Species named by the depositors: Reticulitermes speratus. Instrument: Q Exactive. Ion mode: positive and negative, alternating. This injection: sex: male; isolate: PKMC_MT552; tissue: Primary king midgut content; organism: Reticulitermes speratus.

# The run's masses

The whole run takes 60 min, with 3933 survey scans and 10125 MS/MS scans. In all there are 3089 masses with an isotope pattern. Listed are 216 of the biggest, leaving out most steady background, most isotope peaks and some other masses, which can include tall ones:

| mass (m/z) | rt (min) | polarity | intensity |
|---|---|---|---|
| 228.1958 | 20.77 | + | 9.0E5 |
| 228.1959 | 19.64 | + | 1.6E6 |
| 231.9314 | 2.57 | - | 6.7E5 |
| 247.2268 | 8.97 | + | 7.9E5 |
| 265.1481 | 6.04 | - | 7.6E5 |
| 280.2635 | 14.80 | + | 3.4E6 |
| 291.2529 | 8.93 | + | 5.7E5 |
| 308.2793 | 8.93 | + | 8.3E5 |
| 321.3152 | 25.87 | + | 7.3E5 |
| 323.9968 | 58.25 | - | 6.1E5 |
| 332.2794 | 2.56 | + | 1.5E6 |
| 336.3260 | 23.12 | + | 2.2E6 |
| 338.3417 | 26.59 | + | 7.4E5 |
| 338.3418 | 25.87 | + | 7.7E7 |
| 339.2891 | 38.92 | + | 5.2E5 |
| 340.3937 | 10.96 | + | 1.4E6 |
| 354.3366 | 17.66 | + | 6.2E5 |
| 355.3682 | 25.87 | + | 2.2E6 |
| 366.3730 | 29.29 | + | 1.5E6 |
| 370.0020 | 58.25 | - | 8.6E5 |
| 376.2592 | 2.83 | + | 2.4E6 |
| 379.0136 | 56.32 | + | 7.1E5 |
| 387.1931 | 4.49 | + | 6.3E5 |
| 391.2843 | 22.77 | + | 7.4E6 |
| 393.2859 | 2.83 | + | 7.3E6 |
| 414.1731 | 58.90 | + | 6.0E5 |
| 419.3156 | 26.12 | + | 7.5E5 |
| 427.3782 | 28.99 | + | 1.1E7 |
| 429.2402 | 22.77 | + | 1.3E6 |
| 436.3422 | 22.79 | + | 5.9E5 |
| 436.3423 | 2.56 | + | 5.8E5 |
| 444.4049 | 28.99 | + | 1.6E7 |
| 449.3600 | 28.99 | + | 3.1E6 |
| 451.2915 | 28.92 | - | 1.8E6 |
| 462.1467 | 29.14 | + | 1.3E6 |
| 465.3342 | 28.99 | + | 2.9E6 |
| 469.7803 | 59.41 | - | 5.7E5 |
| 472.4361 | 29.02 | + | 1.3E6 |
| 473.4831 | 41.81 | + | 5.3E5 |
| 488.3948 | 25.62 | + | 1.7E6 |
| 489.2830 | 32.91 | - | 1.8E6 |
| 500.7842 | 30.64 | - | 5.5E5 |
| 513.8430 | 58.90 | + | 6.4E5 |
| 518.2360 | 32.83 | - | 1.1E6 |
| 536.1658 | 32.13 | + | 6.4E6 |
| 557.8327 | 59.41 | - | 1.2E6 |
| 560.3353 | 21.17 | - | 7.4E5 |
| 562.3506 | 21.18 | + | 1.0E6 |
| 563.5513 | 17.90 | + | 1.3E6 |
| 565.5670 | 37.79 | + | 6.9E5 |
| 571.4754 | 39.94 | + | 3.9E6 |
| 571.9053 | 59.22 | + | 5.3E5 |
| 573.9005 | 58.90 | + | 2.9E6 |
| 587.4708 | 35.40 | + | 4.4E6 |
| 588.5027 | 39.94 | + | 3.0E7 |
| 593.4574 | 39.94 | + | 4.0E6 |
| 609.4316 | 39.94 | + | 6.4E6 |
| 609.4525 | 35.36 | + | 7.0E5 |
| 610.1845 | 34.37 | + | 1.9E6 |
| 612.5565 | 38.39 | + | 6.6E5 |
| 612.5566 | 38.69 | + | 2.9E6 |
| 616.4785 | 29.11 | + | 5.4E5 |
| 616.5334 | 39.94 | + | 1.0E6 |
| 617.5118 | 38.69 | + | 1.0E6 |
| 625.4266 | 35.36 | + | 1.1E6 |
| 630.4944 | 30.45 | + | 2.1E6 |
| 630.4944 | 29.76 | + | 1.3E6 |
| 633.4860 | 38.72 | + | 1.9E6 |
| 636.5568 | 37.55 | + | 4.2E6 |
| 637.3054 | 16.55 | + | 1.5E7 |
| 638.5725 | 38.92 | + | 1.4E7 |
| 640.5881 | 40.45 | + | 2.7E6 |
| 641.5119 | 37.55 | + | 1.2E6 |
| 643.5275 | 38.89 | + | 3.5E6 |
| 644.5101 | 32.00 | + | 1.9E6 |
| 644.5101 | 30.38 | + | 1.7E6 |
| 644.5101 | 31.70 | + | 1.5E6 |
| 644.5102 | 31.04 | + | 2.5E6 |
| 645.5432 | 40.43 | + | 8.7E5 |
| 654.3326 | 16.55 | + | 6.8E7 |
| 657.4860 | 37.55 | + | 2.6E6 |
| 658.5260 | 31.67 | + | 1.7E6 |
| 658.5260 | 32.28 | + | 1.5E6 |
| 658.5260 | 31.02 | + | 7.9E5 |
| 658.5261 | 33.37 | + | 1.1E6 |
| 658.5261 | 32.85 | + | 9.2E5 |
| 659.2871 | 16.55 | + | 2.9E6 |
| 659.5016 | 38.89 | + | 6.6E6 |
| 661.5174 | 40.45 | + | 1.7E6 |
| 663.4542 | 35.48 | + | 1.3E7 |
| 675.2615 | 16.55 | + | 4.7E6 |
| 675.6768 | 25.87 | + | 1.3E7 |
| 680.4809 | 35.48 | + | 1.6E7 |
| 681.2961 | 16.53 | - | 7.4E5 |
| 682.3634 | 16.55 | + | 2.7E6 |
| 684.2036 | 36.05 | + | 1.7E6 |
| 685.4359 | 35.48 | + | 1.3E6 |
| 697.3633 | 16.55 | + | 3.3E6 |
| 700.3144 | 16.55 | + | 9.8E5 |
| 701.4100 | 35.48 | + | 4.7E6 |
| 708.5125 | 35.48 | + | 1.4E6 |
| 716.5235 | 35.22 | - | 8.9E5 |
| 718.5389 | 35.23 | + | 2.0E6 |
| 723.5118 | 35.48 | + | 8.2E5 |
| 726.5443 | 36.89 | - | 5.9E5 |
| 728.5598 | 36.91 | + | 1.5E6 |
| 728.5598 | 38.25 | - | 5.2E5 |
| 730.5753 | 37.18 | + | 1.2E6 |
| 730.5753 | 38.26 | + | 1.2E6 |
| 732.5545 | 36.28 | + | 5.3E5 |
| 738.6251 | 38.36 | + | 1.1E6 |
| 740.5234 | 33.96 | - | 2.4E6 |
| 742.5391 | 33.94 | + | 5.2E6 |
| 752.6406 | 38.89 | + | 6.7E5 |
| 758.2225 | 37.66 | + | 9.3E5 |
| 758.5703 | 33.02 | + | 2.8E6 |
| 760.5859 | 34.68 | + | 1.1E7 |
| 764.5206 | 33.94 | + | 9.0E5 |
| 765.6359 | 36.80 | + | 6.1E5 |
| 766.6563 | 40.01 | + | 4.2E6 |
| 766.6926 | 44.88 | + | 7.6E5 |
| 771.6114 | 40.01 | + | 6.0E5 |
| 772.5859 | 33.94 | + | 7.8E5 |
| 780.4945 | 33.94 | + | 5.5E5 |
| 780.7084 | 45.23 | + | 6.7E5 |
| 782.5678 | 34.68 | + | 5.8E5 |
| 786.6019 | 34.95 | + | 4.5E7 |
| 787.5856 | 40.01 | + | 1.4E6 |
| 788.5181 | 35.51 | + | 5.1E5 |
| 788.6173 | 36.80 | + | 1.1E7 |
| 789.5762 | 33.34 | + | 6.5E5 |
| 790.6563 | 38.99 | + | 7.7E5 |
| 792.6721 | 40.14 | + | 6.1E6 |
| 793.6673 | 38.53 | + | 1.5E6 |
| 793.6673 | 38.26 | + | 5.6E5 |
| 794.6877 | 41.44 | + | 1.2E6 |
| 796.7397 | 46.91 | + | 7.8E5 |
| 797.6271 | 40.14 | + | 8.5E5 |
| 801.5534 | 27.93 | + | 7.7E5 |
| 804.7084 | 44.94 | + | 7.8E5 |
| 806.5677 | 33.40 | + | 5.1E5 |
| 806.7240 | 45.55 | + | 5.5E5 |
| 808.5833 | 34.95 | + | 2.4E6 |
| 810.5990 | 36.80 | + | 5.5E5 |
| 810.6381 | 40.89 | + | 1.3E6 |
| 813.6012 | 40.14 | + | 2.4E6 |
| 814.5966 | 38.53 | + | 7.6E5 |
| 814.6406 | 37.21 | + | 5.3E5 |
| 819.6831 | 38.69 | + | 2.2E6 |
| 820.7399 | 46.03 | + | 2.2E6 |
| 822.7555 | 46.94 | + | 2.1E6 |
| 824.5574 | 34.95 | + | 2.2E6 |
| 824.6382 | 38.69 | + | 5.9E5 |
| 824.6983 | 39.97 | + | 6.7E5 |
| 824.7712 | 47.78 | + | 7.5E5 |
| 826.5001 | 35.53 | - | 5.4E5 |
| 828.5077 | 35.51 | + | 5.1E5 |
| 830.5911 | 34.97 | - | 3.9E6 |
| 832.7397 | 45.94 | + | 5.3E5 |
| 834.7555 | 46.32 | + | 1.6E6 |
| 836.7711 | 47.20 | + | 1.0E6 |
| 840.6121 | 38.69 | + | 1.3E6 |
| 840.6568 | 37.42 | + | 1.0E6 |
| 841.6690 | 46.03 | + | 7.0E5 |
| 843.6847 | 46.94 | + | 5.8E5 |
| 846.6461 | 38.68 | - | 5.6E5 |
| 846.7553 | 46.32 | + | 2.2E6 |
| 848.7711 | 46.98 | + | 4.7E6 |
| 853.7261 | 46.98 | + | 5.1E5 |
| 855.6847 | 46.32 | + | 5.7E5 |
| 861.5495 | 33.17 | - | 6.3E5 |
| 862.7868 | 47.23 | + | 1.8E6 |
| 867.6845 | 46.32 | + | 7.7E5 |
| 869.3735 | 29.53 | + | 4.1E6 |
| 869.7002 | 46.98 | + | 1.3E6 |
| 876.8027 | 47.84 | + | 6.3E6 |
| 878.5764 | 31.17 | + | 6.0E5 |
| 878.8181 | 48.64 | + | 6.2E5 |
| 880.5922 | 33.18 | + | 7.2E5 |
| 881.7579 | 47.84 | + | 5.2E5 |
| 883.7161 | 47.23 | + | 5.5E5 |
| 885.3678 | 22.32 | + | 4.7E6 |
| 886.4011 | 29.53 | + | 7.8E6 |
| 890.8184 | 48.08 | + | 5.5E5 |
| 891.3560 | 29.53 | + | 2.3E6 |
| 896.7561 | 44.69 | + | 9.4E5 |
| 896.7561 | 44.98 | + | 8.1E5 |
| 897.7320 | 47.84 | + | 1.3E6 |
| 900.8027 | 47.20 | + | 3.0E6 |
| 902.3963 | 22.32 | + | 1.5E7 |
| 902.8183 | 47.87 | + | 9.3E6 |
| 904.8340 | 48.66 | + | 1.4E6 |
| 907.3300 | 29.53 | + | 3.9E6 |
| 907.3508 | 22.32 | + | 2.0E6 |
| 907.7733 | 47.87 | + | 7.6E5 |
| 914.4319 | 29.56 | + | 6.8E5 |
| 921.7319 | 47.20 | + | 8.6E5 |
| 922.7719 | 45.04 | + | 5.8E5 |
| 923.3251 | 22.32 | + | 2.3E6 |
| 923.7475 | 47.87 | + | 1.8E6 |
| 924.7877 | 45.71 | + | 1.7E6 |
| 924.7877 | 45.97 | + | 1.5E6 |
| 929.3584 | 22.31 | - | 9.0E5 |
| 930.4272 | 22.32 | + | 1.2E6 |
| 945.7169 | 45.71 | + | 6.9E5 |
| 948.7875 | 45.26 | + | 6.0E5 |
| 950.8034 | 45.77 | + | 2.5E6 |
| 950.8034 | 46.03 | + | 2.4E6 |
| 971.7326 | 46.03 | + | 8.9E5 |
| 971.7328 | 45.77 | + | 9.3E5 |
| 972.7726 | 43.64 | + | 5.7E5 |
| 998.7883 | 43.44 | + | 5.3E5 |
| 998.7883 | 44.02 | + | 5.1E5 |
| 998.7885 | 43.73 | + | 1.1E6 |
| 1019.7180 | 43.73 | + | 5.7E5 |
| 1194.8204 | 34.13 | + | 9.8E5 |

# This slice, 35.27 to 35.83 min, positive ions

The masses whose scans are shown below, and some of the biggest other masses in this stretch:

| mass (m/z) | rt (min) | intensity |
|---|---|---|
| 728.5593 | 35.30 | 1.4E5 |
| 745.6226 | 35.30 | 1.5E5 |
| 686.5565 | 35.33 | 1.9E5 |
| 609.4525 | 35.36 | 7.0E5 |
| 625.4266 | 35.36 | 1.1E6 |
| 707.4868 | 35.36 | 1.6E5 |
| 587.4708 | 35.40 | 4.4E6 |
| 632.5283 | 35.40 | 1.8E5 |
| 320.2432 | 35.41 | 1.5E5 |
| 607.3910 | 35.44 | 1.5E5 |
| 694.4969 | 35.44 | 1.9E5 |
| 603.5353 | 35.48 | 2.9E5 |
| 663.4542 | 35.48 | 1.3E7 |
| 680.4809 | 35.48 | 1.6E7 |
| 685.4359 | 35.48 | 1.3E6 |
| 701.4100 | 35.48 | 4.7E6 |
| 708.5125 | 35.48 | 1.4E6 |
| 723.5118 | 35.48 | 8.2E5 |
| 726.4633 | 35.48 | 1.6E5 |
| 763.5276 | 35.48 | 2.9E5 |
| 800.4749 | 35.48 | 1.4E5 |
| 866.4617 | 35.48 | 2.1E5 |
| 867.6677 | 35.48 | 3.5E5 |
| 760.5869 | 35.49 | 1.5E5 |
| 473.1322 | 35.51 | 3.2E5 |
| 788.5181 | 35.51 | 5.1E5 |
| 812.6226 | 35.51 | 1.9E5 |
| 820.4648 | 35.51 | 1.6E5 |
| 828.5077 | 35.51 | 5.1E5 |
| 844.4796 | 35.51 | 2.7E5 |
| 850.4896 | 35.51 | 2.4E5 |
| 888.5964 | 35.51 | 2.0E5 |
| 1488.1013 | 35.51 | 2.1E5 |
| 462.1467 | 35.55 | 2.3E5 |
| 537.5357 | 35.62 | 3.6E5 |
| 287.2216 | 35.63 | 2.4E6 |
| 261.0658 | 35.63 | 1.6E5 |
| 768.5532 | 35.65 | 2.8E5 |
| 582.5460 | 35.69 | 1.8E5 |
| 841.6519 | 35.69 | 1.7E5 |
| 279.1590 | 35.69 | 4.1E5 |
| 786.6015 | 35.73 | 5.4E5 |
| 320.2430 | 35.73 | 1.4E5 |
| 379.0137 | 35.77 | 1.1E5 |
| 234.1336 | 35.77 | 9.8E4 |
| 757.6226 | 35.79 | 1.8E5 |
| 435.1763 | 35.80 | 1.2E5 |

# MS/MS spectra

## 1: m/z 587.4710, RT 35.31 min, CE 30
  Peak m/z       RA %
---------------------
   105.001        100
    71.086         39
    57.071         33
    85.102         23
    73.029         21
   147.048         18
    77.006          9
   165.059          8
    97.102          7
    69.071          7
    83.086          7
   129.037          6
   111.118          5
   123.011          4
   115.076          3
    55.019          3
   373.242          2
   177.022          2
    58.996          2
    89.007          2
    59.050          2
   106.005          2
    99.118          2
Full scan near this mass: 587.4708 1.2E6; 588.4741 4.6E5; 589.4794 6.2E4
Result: Ion formula probably C34H67O5S+.
Peak assignments:
  m/z 165.059 C6H13O3S+
  m/z 147.048 C6H11O2S+
  m/z 129.037 C6H9OS+
  m/z 123.011 C3H7O3S+
  m/z 111.118 C8H15+
  m/z 105.001 C3H5O2S+
  m/z 97.102 C7H13+
  m/z 85.102 C6H13+
  m/z 83.086 C6H11+
  m/z 77.006 C2H5OS+
  m/z 73.029 C3H5O2+
  m/z 71.086 C5H11+
  m/z 69.071 C5H9+
  m/z 57.071 C4H9+
Structure candidates for C34H66O5S [M+H]+, most likely first:
  CCCCCCCCCCCCCCOC(=O)CC[S+]([O-])CCC(=O)OCCCCCCCCCCCCCC (in silico) (15%)
  not listed (85%)

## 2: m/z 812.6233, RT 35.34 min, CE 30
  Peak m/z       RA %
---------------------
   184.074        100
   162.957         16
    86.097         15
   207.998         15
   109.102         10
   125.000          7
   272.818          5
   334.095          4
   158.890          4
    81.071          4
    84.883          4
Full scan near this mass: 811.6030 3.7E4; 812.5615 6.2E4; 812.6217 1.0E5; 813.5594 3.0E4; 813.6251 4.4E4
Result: No confident formula. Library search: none.

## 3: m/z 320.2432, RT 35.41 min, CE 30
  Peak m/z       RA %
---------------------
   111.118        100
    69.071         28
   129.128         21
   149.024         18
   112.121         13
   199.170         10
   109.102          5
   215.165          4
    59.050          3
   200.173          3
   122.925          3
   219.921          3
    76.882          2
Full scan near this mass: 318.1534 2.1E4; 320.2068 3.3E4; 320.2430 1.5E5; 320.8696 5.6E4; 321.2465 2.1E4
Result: Likely formula C16H30O5 ([M+NH4]+, ion C16H34NO5+).
Peak assignments:
  m/z 199.170 C12H23O2+
  m/z 129.128 C8H17O+
  m/z 111.118 C8H15+
  m/z 109.102 C8H13+
  m/z 69.071 C5H9+

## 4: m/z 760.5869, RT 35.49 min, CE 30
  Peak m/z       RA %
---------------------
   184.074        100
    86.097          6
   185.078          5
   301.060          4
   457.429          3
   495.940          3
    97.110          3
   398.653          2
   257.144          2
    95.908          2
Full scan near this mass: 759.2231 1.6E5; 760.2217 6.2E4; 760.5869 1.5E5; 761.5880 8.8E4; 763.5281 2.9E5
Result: [M+H]+ of PC 34:1, C42H82NO8P (rule-based lipid annotation). Only the total of carbons and double bonds is known.
Peak assignments:
  m/z 184.074 C5H15NO4P+
  m/z 86.097 C5H12N+

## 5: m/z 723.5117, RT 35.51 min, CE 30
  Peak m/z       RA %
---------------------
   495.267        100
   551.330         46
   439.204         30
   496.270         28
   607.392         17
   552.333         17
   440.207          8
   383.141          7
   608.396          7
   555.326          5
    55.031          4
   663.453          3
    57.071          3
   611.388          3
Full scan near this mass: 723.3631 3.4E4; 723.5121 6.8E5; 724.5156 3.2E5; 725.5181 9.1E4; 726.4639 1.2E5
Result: Candidate ion formulas, none certain: C45H72O5P+ 0.19. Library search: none.

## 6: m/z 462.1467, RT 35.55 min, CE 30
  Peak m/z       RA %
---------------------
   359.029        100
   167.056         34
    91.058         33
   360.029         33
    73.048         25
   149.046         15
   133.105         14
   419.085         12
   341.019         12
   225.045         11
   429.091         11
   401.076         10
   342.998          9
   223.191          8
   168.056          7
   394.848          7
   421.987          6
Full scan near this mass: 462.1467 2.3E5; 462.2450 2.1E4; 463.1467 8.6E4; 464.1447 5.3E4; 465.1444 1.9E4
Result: Likely siloxane background ion.

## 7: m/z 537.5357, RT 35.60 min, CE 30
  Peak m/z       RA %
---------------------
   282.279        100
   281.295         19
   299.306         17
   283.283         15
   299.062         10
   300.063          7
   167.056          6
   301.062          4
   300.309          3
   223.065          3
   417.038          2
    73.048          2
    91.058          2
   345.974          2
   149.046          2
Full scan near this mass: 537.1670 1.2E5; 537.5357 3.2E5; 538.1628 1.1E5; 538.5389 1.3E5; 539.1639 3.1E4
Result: Likely formula C34H68N2O2 ([M+H]+, ion C34H69N2O2+). This spectrum alone may not be enough to confirm it.
Peak assignments:
  m/z 299.306 C18H39N2O+
  m/z 282.279 C18H36NO+
Structure candidates for C34H68N2O2 [M+H]+, most likely first:
  N-[2-(hexadecanoylamino)ethyl]hexadecanamide, CCCCCCCCCCCCCCCC(=O)NCCNC(=O)CCCCCCCCCCCCCCC (48%)
  not listed (52%)

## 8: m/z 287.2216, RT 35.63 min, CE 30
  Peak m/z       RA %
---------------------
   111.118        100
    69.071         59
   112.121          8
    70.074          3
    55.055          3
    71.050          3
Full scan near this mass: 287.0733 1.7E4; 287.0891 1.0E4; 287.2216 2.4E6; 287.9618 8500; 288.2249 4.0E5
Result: Putatively 2,2,4-Trimethyl-1,3-pentadienol diisobutyrate (C16H30O4, [M+H]+): CC(C)C(=O)OCC(C)(C)C(OC(=O)C(C)C)C(C)C.
Peak assignments:
  m/z 111.118 C8H15+
  m/z 71.050 C4H7O+
  m/z 69.071 C5H9+
  m/z 55.055 C4H7+

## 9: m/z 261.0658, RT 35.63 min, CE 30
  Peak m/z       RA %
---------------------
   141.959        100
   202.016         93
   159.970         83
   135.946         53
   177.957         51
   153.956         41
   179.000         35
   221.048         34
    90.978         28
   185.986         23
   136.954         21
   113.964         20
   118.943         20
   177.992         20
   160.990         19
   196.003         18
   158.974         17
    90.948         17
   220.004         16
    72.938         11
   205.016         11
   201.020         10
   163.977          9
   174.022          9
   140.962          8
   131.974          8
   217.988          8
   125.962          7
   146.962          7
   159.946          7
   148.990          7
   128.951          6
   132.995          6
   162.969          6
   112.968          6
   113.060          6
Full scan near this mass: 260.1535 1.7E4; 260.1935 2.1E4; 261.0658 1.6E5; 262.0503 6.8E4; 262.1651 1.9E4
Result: Reads as iron adduct ion (FeC9H19NO4+).

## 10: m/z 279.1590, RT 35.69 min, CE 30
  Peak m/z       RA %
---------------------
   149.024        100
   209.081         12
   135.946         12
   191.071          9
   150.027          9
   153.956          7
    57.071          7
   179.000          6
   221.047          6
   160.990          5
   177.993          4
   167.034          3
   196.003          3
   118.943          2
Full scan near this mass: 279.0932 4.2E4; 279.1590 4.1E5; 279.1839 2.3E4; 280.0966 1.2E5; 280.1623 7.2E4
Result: Likely formula C16H22O4 ([M+H]+, ion C16H23O4+). Class: Benzene and substituted derivatives.
Peak assignments:
  m/z 209.081 C11H13O4+
  m/z 191.071 C11H11O3+
  m/z 149.024 C8H5O3+
  m/z 57.071 C4H9+

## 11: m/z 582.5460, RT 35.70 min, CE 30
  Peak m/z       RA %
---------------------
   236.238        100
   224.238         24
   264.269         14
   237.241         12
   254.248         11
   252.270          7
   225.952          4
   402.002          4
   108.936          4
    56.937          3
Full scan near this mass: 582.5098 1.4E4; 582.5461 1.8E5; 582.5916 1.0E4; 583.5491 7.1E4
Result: Composition C36H72NO4+; not identified further.
Peak assignments:
  m/z 264.269 C18H34N+
  m/z 254.248 C16H32NO+
  m/z 252.270 C17H34N+
  m/z 236.238 C16H30N+
  m/z 224.238 C15H30N+

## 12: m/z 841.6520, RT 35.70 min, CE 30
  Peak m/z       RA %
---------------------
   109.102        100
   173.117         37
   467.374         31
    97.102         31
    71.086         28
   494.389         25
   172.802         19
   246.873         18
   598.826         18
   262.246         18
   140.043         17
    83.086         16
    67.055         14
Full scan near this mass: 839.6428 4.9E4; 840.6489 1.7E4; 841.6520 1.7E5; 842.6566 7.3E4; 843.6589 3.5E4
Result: No confident formula. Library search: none.

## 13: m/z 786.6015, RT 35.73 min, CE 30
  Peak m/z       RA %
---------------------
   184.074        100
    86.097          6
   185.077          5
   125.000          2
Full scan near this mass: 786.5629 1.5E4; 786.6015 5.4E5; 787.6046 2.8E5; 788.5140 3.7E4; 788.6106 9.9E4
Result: phosphatidylcholine; PC 36:2; C44H84NO8P; [M+H]+.
Peak assignments:
  m/z 184.074 C5H15NO4P+
  m/z 86.097 C5H12N+

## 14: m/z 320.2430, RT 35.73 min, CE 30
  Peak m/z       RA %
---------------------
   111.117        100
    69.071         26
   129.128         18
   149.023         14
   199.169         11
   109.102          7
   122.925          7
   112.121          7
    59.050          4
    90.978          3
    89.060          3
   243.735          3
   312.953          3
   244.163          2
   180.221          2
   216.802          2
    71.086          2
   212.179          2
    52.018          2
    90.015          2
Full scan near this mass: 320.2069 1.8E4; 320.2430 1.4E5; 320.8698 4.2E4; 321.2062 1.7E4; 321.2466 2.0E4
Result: Likely formula C16H30O5 ([M+NH4]+, ion C16H34NO5+).
Peak assignments:
  m/z 199.169 C12H23O2+
  m/z 129.128 C8H17O+
  m/z 111.117 C8H15+
  m/z 109.102 C8H13+
  m/z 69.071 C5H9+
  m/z 59.050 C3H7O+

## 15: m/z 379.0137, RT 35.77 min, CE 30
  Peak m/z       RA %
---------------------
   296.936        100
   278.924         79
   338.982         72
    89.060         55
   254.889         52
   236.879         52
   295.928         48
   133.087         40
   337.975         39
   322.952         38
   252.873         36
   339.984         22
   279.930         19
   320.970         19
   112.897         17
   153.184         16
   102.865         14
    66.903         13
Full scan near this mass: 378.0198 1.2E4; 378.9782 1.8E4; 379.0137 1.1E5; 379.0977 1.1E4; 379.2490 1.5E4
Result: Likely inorganic or metal-containing ion.

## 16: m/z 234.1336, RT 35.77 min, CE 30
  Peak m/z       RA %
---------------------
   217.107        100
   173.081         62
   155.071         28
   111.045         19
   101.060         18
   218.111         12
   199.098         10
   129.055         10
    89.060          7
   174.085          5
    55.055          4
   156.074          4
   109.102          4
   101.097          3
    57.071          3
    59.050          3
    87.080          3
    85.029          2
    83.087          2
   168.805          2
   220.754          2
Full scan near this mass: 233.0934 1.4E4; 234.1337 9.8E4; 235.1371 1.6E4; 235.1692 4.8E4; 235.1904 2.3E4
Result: Composition C10H20NO5+; not identified further.
Peak assignments:
  m/z 217.107 C10H17O5+
  m/z 199.098 C10H15O4+
  m/z 173.081 C8H13O4+
  m/z 155.071 C8H11O3+
  m/z 129.055 C6H9O3+
  m/z 111.045 C6H7O2+
  m/z 101.060 C5H9O2+
  m/z 89.060 C4H9O2+

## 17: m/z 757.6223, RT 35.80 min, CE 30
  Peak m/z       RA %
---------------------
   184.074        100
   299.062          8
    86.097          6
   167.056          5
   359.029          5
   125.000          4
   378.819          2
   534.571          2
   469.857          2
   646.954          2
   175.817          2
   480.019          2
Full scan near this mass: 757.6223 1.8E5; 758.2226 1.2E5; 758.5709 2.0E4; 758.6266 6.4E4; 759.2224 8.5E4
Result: Level 3: SM 38:2;O2 | C43H85N2O6P | [M+H]+. Sum composition; the individual chains are not resolved.
Peak assignments:
  m/z 184.074 C5H15NO4P+
  m/z 86.097 C5H12N+

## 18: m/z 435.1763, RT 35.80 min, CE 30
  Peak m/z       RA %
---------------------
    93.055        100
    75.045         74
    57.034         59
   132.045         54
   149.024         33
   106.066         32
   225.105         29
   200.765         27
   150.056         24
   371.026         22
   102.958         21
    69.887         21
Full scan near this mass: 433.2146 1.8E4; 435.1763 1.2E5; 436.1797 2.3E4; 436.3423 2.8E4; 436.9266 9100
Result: Ion formula probably C21H27N2O8+.
Peak assignments:
  m/z 150.056 C8H8NO2+
  m/z 149.024 C8H5O3+
  m/z 132.045 C8H6NO+
  m/z 106.066 C7H8N+
  m/z 93.055 C3H9O3+
  m/z 75.045 C3H7O2+
  m/z 57.034 C3H5O+
Structure candidates for C21H26N2O8 [M+H]+, most likely first:
  O=C(Nc1ccc(Cc2ccc(NC(=O)OCC(O)CO)cc2)cc1)OCC(O)CO (in silico) (18%)
  not listed (82%)

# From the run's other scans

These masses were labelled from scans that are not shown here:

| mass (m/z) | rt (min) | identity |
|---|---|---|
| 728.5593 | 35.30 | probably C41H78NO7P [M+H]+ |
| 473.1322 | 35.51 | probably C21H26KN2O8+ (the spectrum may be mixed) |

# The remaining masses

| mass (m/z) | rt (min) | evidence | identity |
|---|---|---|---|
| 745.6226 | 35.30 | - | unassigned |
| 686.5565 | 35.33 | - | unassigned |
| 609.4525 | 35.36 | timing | probably [M+Na]+ of the molecule that gives 587.4708 (tentatively C34H66O5S) |
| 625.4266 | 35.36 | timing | probably [M+K]+ of the molecule that gives 587.4708 (tentatively C34H66O5S) |
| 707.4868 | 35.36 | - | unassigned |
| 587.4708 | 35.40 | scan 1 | tentatively C34H67O5S+, which with 609.4525 and 625.4266 fits [M+H]+ of C34H66O5S |
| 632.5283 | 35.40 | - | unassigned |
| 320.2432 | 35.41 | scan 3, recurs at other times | probably C16H30O5 [M+NH4]+ (perhaps background, or a peak's tail) |
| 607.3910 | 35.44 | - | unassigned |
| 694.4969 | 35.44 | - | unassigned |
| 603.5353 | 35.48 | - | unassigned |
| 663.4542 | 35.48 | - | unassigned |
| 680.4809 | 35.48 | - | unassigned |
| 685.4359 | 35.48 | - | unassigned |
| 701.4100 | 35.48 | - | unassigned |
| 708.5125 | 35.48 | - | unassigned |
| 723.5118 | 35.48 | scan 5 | unassigned |
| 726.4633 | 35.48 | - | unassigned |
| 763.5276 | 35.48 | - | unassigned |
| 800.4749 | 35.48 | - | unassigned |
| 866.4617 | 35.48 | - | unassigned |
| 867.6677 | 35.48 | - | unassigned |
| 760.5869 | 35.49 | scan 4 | PC 34:1, C42H82NO8P [M+H]+ |
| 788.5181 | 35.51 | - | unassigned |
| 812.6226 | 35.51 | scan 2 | unassigned |
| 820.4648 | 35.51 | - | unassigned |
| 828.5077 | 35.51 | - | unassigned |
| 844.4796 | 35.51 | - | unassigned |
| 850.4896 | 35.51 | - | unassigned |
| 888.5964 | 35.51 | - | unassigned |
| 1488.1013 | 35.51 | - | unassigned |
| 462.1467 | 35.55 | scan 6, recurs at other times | probably a siloxane background ion (perhaps background, or a peak's tail) |
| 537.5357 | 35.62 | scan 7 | probably C34H68N2O2 [M+H]+ |
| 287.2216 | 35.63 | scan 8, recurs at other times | putatively 2,2,4-Trimethyl-1,3-pentadienol diisobutyrate, C16H30O4 [M+H]+, usually a lab contaminant (perhaps background, or a peak's tail) |
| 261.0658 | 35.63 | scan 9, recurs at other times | probably an iron adduct ion (perhaps background, or a peak's tail) |
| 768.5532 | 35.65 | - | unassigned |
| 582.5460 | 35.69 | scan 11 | C36H72NO4+ |
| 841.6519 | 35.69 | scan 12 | unassigned |
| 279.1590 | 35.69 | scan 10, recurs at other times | probably C16H22O4 [M+H]+ (perhaps background, or a peak's tail) |
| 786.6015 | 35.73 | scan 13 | PC 36:2, C44H84NO8P [M+H]+ |
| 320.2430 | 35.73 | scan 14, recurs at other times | probably C16H30O5 [M+NH4]+ (perhaps background, or a peak's tail) |
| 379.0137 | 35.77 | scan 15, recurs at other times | probably an inorganic or metal-containing ion (perhaps background, or a peak's tail) |
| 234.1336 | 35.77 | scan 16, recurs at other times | C10H20NO5+ (perhaps background, or a peak's tail) |
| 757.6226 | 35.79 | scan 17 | SM 38:2;O2, C43H85N2O6P [M+H]+ |
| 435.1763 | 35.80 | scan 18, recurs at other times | tentatively C21H27N2O8+ (perhaps background, or a peak's tail) |

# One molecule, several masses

- At 35.40 min, 3 masses probably come from one molecule, C34H66O5S: 587.4708 [M+H]+, 609.4525 [M+Na]+ and 625.4266 [M+K]+.